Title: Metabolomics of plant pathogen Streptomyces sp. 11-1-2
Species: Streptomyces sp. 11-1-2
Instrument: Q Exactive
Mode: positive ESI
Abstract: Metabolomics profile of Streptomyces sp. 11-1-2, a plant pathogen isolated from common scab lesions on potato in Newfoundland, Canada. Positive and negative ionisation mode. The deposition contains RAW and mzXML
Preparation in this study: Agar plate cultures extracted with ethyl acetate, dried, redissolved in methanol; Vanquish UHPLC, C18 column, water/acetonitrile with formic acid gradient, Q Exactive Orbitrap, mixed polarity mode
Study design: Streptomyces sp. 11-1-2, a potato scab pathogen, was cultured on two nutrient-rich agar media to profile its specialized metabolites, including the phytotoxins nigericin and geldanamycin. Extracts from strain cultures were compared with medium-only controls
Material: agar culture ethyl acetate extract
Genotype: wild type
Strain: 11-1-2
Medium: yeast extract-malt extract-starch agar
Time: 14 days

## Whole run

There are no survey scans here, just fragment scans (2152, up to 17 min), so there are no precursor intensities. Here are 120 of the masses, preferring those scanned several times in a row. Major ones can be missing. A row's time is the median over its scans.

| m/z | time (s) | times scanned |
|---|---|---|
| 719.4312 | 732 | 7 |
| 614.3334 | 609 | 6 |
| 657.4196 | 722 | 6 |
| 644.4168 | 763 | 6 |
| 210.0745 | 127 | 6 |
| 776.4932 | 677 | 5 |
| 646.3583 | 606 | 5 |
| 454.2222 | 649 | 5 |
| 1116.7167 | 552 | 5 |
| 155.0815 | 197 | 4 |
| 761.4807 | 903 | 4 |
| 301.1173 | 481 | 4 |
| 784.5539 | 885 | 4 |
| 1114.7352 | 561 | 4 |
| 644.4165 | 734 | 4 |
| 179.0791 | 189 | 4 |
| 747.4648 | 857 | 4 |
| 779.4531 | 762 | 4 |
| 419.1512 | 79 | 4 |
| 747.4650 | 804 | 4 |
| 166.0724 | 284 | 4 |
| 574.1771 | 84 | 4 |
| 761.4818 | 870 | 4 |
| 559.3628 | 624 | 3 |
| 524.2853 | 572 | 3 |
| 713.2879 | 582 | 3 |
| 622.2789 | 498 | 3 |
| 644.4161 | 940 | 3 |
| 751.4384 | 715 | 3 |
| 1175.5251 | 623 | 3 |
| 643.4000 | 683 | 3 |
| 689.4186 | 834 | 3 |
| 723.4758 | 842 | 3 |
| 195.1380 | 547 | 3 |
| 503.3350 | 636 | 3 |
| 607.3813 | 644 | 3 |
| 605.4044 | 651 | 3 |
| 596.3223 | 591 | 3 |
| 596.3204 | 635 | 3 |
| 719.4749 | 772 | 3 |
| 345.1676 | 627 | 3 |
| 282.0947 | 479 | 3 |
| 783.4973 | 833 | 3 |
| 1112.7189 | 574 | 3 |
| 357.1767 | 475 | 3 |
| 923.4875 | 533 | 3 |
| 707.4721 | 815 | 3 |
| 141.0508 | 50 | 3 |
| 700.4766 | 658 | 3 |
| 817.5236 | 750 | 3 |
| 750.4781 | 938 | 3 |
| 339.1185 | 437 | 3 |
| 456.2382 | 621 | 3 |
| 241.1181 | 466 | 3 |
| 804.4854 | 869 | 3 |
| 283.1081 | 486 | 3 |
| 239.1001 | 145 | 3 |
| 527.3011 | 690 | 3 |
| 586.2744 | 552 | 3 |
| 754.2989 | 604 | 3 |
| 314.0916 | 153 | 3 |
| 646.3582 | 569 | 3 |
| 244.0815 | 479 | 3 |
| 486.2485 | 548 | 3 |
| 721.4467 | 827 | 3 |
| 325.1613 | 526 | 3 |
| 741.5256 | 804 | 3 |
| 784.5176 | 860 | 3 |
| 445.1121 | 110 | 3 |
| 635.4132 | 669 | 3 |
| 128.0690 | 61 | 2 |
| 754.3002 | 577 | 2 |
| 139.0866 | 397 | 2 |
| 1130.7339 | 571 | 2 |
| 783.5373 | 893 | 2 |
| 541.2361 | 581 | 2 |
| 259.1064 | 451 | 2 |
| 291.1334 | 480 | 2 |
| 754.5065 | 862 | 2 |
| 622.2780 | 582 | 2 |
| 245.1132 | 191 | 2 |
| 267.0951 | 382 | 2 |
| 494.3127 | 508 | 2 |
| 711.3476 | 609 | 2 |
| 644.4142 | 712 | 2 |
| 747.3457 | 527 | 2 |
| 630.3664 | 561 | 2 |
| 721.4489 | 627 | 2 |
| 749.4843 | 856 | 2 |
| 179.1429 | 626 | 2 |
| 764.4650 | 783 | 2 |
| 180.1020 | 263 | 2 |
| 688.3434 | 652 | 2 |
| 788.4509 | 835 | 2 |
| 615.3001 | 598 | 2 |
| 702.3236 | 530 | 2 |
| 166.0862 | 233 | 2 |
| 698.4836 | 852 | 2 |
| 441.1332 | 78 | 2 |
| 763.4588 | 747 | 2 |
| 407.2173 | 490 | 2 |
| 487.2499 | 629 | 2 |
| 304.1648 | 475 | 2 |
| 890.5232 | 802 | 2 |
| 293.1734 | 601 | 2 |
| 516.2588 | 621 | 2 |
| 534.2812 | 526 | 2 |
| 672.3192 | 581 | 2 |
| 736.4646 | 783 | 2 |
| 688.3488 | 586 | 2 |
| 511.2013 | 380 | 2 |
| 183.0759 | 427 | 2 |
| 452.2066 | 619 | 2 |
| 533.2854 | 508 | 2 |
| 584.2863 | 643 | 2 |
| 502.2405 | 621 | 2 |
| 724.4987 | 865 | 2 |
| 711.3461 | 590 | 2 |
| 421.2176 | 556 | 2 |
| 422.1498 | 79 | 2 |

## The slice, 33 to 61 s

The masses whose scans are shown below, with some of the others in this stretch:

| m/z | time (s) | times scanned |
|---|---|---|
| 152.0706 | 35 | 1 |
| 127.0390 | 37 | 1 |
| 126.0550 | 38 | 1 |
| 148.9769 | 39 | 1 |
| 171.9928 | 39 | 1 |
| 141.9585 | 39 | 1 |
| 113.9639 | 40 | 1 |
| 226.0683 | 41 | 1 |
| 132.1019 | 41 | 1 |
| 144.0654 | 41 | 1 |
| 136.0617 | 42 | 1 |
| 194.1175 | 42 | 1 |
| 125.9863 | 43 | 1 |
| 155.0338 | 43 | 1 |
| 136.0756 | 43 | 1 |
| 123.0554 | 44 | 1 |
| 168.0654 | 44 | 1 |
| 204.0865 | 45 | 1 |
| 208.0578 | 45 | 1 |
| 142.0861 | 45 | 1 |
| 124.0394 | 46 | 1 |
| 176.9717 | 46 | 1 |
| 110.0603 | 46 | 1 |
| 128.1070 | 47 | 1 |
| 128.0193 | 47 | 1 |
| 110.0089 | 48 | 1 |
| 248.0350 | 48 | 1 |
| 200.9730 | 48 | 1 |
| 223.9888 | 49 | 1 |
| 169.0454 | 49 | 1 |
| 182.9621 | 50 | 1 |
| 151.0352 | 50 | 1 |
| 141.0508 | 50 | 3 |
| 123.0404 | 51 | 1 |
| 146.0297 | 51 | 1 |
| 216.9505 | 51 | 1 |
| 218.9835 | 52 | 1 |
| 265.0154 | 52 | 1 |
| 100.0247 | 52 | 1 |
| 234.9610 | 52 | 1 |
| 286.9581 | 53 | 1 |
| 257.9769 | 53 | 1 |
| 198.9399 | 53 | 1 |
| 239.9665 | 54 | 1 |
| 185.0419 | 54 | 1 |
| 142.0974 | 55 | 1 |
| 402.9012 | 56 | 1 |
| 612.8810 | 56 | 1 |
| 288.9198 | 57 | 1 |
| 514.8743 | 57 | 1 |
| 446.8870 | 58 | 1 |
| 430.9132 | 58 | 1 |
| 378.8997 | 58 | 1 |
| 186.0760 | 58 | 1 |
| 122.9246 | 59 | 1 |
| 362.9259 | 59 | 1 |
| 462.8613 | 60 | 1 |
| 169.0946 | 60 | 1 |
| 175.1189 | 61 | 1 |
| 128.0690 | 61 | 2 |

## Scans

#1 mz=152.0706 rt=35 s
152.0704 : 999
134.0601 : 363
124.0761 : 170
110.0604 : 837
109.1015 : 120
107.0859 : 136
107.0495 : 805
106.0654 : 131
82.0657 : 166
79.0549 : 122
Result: [M+H]+ of C8H9NO2, probably Acetaminophen, CC(=O)Nc1ccc(O)cc1. Confidence 0.71.
Structure candidates for C8H9NO2 [M+H]+, most likely first:
- Acetaminophen, CC(=O)Nc1ccc(O)cc1 (71%)
- something else (29%)
Annotated peaks:
- m/z 79.0549 C6H7+ (loss of C2H3NO2)
- m/z 82.0657 C5H8N+ (loss of C3H2O2)
- m/z 106.0654 C7H8N+ (loss of CH2O2)
- m/z 107.0495 C7H7O+ (loss of CH3NO)
- m/z 110.0604 C6H8NO+ (loss of C2H2O)
- m/z 124.0761 C7H10NO+ (loss of CO)
- m/z 134.0601 C8H8NO+ (loss of H2O)
- m/z 152.0704 C8H10NO2+ (precursor)

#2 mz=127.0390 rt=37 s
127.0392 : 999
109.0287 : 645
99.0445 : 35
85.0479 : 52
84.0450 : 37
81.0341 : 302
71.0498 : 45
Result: The ion is C6H7O3+. Confidence 1.00.
Annotated peaks:
- m/z 71.0498 C4H7O+ (loss of C2O2)
- m/z 81.0341 C5H5O+ (loss of CH2O2)
- m/z 99.0445 C5H7O2+ (loss of CO)
- m/z 109.0287 C6H5O2+ (loss of H2O)
- m/z 127.0392 C6H7O3+ (precursor)

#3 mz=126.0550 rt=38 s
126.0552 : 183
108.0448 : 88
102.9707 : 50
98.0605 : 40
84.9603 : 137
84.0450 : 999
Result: Ion C6H8NO2+, likely [M+H]+ of C6H7NO2; structure open. Confidence 0.91.
Structure candidates for C6H7NO2 [M+H]+, most likely first:
- 1-(3-hydroxy-1H-pyrrol-2-yl)ethanone, CC(=O)c1[nH]ccc1O (4%)
- CC(=O)c1cc[nH]c1O (in silico) (4%)
- 1-(5-hydroxy-1H-pyrrol-2-yl)ethanone, CC(=O)c1ccc(O)[nH]1 (4%)
- something else (88%)
Annotated peaks:
- m/z 84.0450 C4H6NO+ (loss of C2H2O)
- m/z 98.0605 C5H8NO+ (loss of CO)
- m/z 108.0448 C6H6NO+ (loss of H2O)
- m/z 126.0552 C6H8NO2+ (precursor)

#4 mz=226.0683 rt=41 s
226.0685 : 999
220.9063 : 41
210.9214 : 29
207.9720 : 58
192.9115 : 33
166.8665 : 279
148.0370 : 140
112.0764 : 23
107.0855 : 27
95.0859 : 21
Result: The ion is C8H13NNaO5+. This ion alone may not settle the call.

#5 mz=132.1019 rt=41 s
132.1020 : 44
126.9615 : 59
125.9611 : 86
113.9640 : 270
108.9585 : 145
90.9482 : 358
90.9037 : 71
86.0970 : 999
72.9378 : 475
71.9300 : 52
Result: Ion C6H14NO2+, likely [M+H]+ of C6H13NO2; structure open. Some main peaks are unassigned, so the spectrum may be mixed.

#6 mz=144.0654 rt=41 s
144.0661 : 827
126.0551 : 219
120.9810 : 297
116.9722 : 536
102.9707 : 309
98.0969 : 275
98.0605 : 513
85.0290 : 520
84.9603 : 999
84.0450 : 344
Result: The ion is C6H10NO3+. May be an in-source fragment.

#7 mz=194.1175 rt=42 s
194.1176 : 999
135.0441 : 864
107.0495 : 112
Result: The ion is C11H16NO2+. Confidence 1.00.
Annotated peaks:
- m/z 107.0495 C7H7O+ (loss of C4H9NO)
- m/z 135.0441 C8H7O2+ (loss of C3H9N)
- m/z 194.1176 C11H16NO2+ (precursor)

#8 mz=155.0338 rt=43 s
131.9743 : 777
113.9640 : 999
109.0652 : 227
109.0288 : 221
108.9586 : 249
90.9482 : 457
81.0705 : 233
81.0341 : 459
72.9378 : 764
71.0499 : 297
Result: Mass differences fit CH2O2 to 109.0288, C2H2O3 to 81.0341. Fragments with one fitting formula: 109.0288 C6H5O2+, 81.0341 C5H5O+.

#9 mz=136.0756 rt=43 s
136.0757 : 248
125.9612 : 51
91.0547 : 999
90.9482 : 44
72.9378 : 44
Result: The ion is C8H10NO+. Confidence 1.00. Class: Benzene and substituted derivatives.
Annotated peaks:
- m/z 91.0547 C7H7+ (loss of CH3NO)
- m/z 136.0757 C8H10NO+ (precursor)

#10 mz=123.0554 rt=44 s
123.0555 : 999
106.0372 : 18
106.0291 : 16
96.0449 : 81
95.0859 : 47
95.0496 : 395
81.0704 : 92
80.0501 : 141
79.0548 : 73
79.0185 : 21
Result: The ion is C6H7N2O+.

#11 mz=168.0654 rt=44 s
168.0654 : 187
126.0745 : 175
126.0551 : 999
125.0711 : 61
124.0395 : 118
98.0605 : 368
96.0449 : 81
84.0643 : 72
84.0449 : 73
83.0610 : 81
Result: The ion is C8H10NO3+. May be an in-source fragment. Confidence 0.99.
Annotated peaks:
- m/z 84.0449 C4H6NO+ (loss of C4H4O2)
- m/z 96.0449 C5H6NO+ (loss of C3H4O2)
- m/z 98.0605 C5H8NO+ (loss of C3H2O2)
- m/z 124.0395 C6H6NO2+ (loss of C2H4O)
- m/z 126.0551 C6H8NO2+ (loss of C2H2O)
- m/z 168.0654 C8H10NO3+ (precursor)

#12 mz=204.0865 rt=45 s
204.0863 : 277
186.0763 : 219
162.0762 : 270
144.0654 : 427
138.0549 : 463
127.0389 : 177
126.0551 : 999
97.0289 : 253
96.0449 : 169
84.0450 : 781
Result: Likely N-acetylglucosamine, CC(=O)NC1C(O)OC(CO)C(O)C1O or a close isomer (C8H15NO6, [M+H-H2O]+). Confidence 0.75.
Structure candidates for C8H15NO6 [M+H-H2O]+, most likely first:
- N-acetylglucosamine, CC(=O)NC1C(O)OC(CO)C(O)C1O (22%)
- N-Acetyl-D-Mannosamine, CC(=O)NC(C=O)C(O)C(O)C(O)CO (5%)
- something else (73%)
Annotated peaks:
- m/z 84.0450 C4H6NO+ (loss of C4H8O4)
- m/z 96.0449 C5H6NO+ (loss of C3H8O4)
- m/z 97.0289 C5H5O2+ (loss of C3H9NO3)
- m/z 126.0551 C6H8NO2+ (loss of C2H6O3)
- m/z 127.0389 C6H7O3+ (loss of C2H7NO2)
- m/z 138.0549 C7H8NO2+
- m/z 144.0654 C6H10NO3+ (loss of C2H4O2)
- m/z 162.0762 C6H12NO4+ (loss of C2H2O)
- m/z 186.0763 C8H12NO4+ (loss of H2O)
- m/z 204.0863 C8H14NO5+ (precursor)

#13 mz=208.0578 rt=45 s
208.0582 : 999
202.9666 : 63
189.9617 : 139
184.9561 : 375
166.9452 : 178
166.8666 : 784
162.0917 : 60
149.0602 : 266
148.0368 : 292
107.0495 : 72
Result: The ion is C8H11NNaO4+. This ion alone may not settle the call.

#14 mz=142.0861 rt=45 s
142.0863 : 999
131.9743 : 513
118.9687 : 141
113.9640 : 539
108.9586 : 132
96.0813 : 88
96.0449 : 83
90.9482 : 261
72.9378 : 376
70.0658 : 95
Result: Ion formula probably C7H12NO2+. Some main peaks are unassigned, so the spectrum may be mixed.

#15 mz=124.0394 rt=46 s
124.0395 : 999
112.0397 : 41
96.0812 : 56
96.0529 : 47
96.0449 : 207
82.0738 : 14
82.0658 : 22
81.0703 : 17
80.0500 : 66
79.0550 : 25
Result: Ion C6H6NO2+, likely [M+H]+ of C6H5NO2; structure open. Confidence 0.79. Class: Pyridines and derivatives.
Structure candidates for C6H5NO2 [M+H]+, most likely first:
- nicotinic acid, O=C(O)c1cccnc1 (45%)
- Isonicotinic acid, O=C(O)c1ccncc1 (5%)
- something else (50%)
Annotated peaks:
- m/z 80.0500 C5H6N+ (loss of CO2)
- m/z 96.0449 C5H6NO+ (loss of CO)
- m/z 124.0395 C6H6NO2+ (precursor)

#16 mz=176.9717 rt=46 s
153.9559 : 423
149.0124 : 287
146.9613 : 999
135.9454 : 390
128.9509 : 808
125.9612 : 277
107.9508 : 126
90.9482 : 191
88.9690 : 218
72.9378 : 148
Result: Reads as iron adduct ion (FeC4H6N2ONa+). Confidence 0.93.

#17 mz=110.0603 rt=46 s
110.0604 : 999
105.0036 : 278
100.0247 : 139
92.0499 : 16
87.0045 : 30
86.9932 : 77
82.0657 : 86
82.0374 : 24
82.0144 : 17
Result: The ion is C6H8NO+.

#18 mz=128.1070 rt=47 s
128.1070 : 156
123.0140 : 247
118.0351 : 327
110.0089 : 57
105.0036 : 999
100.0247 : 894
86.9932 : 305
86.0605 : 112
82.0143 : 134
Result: The ion is C7H14NO+. Some main peaks are unassigned, so the spectrum may be mixed.

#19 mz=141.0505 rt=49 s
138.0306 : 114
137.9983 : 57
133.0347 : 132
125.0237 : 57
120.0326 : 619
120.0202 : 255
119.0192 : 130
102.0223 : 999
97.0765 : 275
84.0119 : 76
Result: No confident match or formula.

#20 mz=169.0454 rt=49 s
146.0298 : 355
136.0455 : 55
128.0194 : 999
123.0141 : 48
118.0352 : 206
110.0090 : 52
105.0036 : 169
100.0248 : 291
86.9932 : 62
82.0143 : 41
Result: Reads as magnesium adduct ion (MgC5H9N2O3+). Confidence 0.85.

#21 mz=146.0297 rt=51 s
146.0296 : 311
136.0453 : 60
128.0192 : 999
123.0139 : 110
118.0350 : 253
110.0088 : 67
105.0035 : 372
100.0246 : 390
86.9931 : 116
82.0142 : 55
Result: Reads as magnesium adduct ion (MgC3H8NO4+). Confidence 0.95.

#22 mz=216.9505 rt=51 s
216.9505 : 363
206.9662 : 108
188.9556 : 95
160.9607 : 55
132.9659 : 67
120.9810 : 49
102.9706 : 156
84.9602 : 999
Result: Likely inorganic or metal-containing ion. Confidence 0.80.

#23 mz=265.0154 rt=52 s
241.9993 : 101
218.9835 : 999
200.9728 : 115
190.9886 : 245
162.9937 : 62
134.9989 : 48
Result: Likely metal adduct ion. Confidence 0.66.

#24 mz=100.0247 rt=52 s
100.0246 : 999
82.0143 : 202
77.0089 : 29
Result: Reads as magnesium adduct ion (MgC2H6NO2+). Confidence 0.55.

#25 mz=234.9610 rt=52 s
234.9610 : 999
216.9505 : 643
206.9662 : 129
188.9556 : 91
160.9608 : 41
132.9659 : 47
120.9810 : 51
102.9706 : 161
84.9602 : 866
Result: Likely inorganic or metal-containing ion. Confidence 0.80.

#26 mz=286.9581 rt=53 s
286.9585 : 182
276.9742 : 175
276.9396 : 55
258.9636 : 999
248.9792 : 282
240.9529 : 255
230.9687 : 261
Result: Likely inorganic or metal-containing ion. Confidence 0.80.

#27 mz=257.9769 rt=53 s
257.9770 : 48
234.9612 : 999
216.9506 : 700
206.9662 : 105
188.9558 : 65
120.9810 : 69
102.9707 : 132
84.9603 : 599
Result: Likely inorganic or metal-containing ion. Confidence 0.80.

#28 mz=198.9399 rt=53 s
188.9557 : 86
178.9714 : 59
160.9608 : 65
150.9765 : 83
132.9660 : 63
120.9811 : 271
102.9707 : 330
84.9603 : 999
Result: Likely inorganic or metal-containing ion. Confidence 0.80.

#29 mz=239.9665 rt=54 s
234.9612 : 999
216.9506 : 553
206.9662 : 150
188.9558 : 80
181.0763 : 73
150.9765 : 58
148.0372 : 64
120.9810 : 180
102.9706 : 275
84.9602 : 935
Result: Likely inorganic or metal-containing ion. Confidence 0.80.

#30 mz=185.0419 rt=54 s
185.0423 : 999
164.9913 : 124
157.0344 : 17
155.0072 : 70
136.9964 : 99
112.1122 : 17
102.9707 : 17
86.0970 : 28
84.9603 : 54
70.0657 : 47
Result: Likely inorganic or metal-containing ion. This scan alone may not settle the call. Confidence 0.78.

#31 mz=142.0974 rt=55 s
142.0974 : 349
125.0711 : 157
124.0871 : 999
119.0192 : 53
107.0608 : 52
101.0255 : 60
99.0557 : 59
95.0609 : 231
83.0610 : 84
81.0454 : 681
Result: [M+H]+ of Histidinol (C6H11N3O); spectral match. c1(CC(N)CO)cnc[nH]1.
Annotated peaks:
- m/z 81.0454 C4H5N2+ (piece *Cc1cnc[nH]1)
- m/z 83.0610 C4H7N2+ (piece *Cc1cnc[nH]1)
- m/z 95.0609 C5H7N2+ (loss of CH5NO)
- m/z 99.0557 C4H7N2O+ (loss of C2H5N)
- m/z 107.0608 C6H7N2+ (loss of H2O + NH3)
- m/z 124.0871 C6H10N3+ (loss of H2O)
- m/z 125.0711 C6H9N2O+ (loss of NH3)
- m/z 142.0974 C6H12N3O+ (precursor)

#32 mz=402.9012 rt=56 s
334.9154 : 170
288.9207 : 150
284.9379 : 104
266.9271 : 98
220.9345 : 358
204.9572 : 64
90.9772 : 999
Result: Likely inorganic or metal-containing ion. Confidence 0.80.

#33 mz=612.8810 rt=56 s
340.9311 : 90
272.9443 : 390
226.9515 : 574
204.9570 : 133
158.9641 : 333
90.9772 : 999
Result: Likely inorganic or metal-containing ion. Confidence 0.80.

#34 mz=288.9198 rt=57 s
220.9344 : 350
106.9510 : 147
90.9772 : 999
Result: Likely inorganic or metal-containing ion. Confidence 0.80.

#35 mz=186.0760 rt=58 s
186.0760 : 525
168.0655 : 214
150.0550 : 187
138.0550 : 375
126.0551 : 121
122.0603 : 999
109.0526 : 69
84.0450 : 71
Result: Ion C8H12NO4+, likely [M+H]+ of C8H11NO4; structure open. Confidence 0.77.
Annotated peaks:
- m/z 84.0450 C4H6NO+ (loss of C4H6O3)
- m/z 122.0603 C7H8NO+ (loss of CH2O2 + H2O)
- m/z 126.0551 C6H8NO2+ (loss of C2H4O2)
- m/z 138.0550 C7H8NO2+ (loss of CH4O2)
- m/z 150.0550 C8H8NO2+ (loss of 2 H2O)
- m/z 168.0655 C8H10NO3+ (loss of H2O)
- m/z 186.0760 C8H12NO4+ (precursor)

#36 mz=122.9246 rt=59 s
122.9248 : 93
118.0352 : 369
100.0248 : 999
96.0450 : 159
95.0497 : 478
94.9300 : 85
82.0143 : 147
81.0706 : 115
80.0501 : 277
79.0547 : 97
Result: Unknown.

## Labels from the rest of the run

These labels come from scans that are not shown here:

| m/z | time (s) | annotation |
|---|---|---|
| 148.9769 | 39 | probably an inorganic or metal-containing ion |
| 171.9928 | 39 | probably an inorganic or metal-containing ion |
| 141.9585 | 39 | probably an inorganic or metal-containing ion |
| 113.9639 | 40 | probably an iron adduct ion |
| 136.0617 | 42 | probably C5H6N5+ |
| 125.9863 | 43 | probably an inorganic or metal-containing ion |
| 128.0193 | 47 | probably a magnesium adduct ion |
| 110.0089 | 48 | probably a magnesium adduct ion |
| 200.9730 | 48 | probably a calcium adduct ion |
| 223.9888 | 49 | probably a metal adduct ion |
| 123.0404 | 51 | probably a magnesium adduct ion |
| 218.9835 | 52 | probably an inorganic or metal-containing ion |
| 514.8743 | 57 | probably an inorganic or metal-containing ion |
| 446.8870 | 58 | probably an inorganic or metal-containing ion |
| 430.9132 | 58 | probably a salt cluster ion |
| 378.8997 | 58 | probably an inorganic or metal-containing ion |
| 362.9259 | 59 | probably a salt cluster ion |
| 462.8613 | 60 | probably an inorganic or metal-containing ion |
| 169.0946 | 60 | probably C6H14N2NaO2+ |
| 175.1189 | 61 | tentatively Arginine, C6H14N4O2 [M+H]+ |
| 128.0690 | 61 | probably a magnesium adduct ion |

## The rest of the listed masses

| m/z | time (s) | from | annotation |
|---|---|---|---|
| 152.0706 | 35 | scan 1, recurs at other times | likely Acetaminophen, C8H9NO2 [M+H]+ (perhaps background, or a peak's tail) |
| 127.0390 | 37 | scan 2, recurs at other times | C6H7O3+ (perhaps background, or a peak's tail) |
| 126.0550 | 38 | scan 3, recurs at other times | probably C6H7NO2 [M+H]+ (perhaps background, or a peak's tail) |
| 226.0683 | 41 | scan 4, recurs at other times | probably C8H13NNaO5+ (perhaps background, or a peak's tail) |
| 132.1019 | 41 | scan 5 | probably C6H13NO2 [M+H]+ (the spectrum may be mixed) |
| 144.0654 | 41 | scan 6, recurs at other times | probably C6H10NO3+ (perhaps background, or a peak's tail) |
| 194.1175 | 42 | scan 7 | C11H16NO2+ |
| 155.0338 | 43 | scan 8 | no label |
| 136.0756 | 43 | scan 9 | C8H10NO+ |
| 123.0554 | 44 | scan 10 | probably C6H7N2O+ |
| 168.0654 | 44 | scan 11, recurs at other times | C8H10NO3+ (perhaps background, or a peak's tail) |
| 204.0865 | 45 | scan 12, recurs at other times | likely N-acetylglucosamine or an isomer, C8H15NO6 [M+H-H2O]+ (perhaps background, or a peak's tail) |
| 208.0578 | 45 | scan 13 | probably C8H11NNaO4+ |
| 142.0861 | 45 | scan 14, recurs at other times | tentatively C7H12NO2+ (the spectrum may be mixed) (perhaps background, or a peak's tail) |
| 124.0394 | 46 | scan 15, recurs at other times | probably C6H5NO2 [M+H]+ (perhaps background, or a peak's tail) |
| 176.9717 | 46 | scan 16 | probably an iron adduct ion |
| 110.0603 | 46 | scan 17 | probably C6H8NO+ |
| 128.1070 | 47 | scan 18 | probably C7H14NO+ (the spectrum may be mixed) |
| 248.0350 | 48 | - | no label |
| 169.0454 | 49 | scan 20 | probably a magnesium adduct ion |
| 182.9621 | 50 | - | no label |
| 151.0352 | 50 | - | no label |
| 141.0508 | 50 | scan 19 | no label |
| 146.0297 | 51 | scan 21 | probably a magnesium adduct ion |
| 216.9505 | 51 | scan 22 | probably an inorganic or metal-containing ion |
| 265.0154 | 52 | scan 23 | probably a metal adduct ion |
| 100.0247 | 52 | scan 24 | probably a magnesium adduct ion |
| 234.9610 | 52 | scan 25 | probably an inorganic or metal-containing ion |
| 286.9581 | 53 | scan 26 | probably an inorganic or metal-containing ion |
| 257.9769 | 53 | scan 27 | probably an inorganic or metal-containing ion |
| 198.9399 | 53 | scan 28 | probably an inorganic or metal-containing ion |
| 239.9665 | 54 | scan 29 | probably an inorganic or metal-containing ion |
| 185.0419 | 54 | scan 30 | probably an inorganic or metal-containing ion |
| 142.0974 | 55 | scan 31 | putatively Histidinol, C6H11N3O [M+H]+ |
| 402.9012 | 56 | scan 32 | probably an inorganic or metal-containing ion |
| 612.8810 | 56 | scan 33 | probably an inorganic or metal-containing ion |
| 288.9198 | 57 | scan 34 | probably an inorganic or metal-containing ion |
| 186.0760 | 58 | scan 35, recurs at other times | probably C8H11NO4 [M+H]+ (perhaps background, or a peak's tail) |
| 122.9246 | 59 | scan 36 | no label |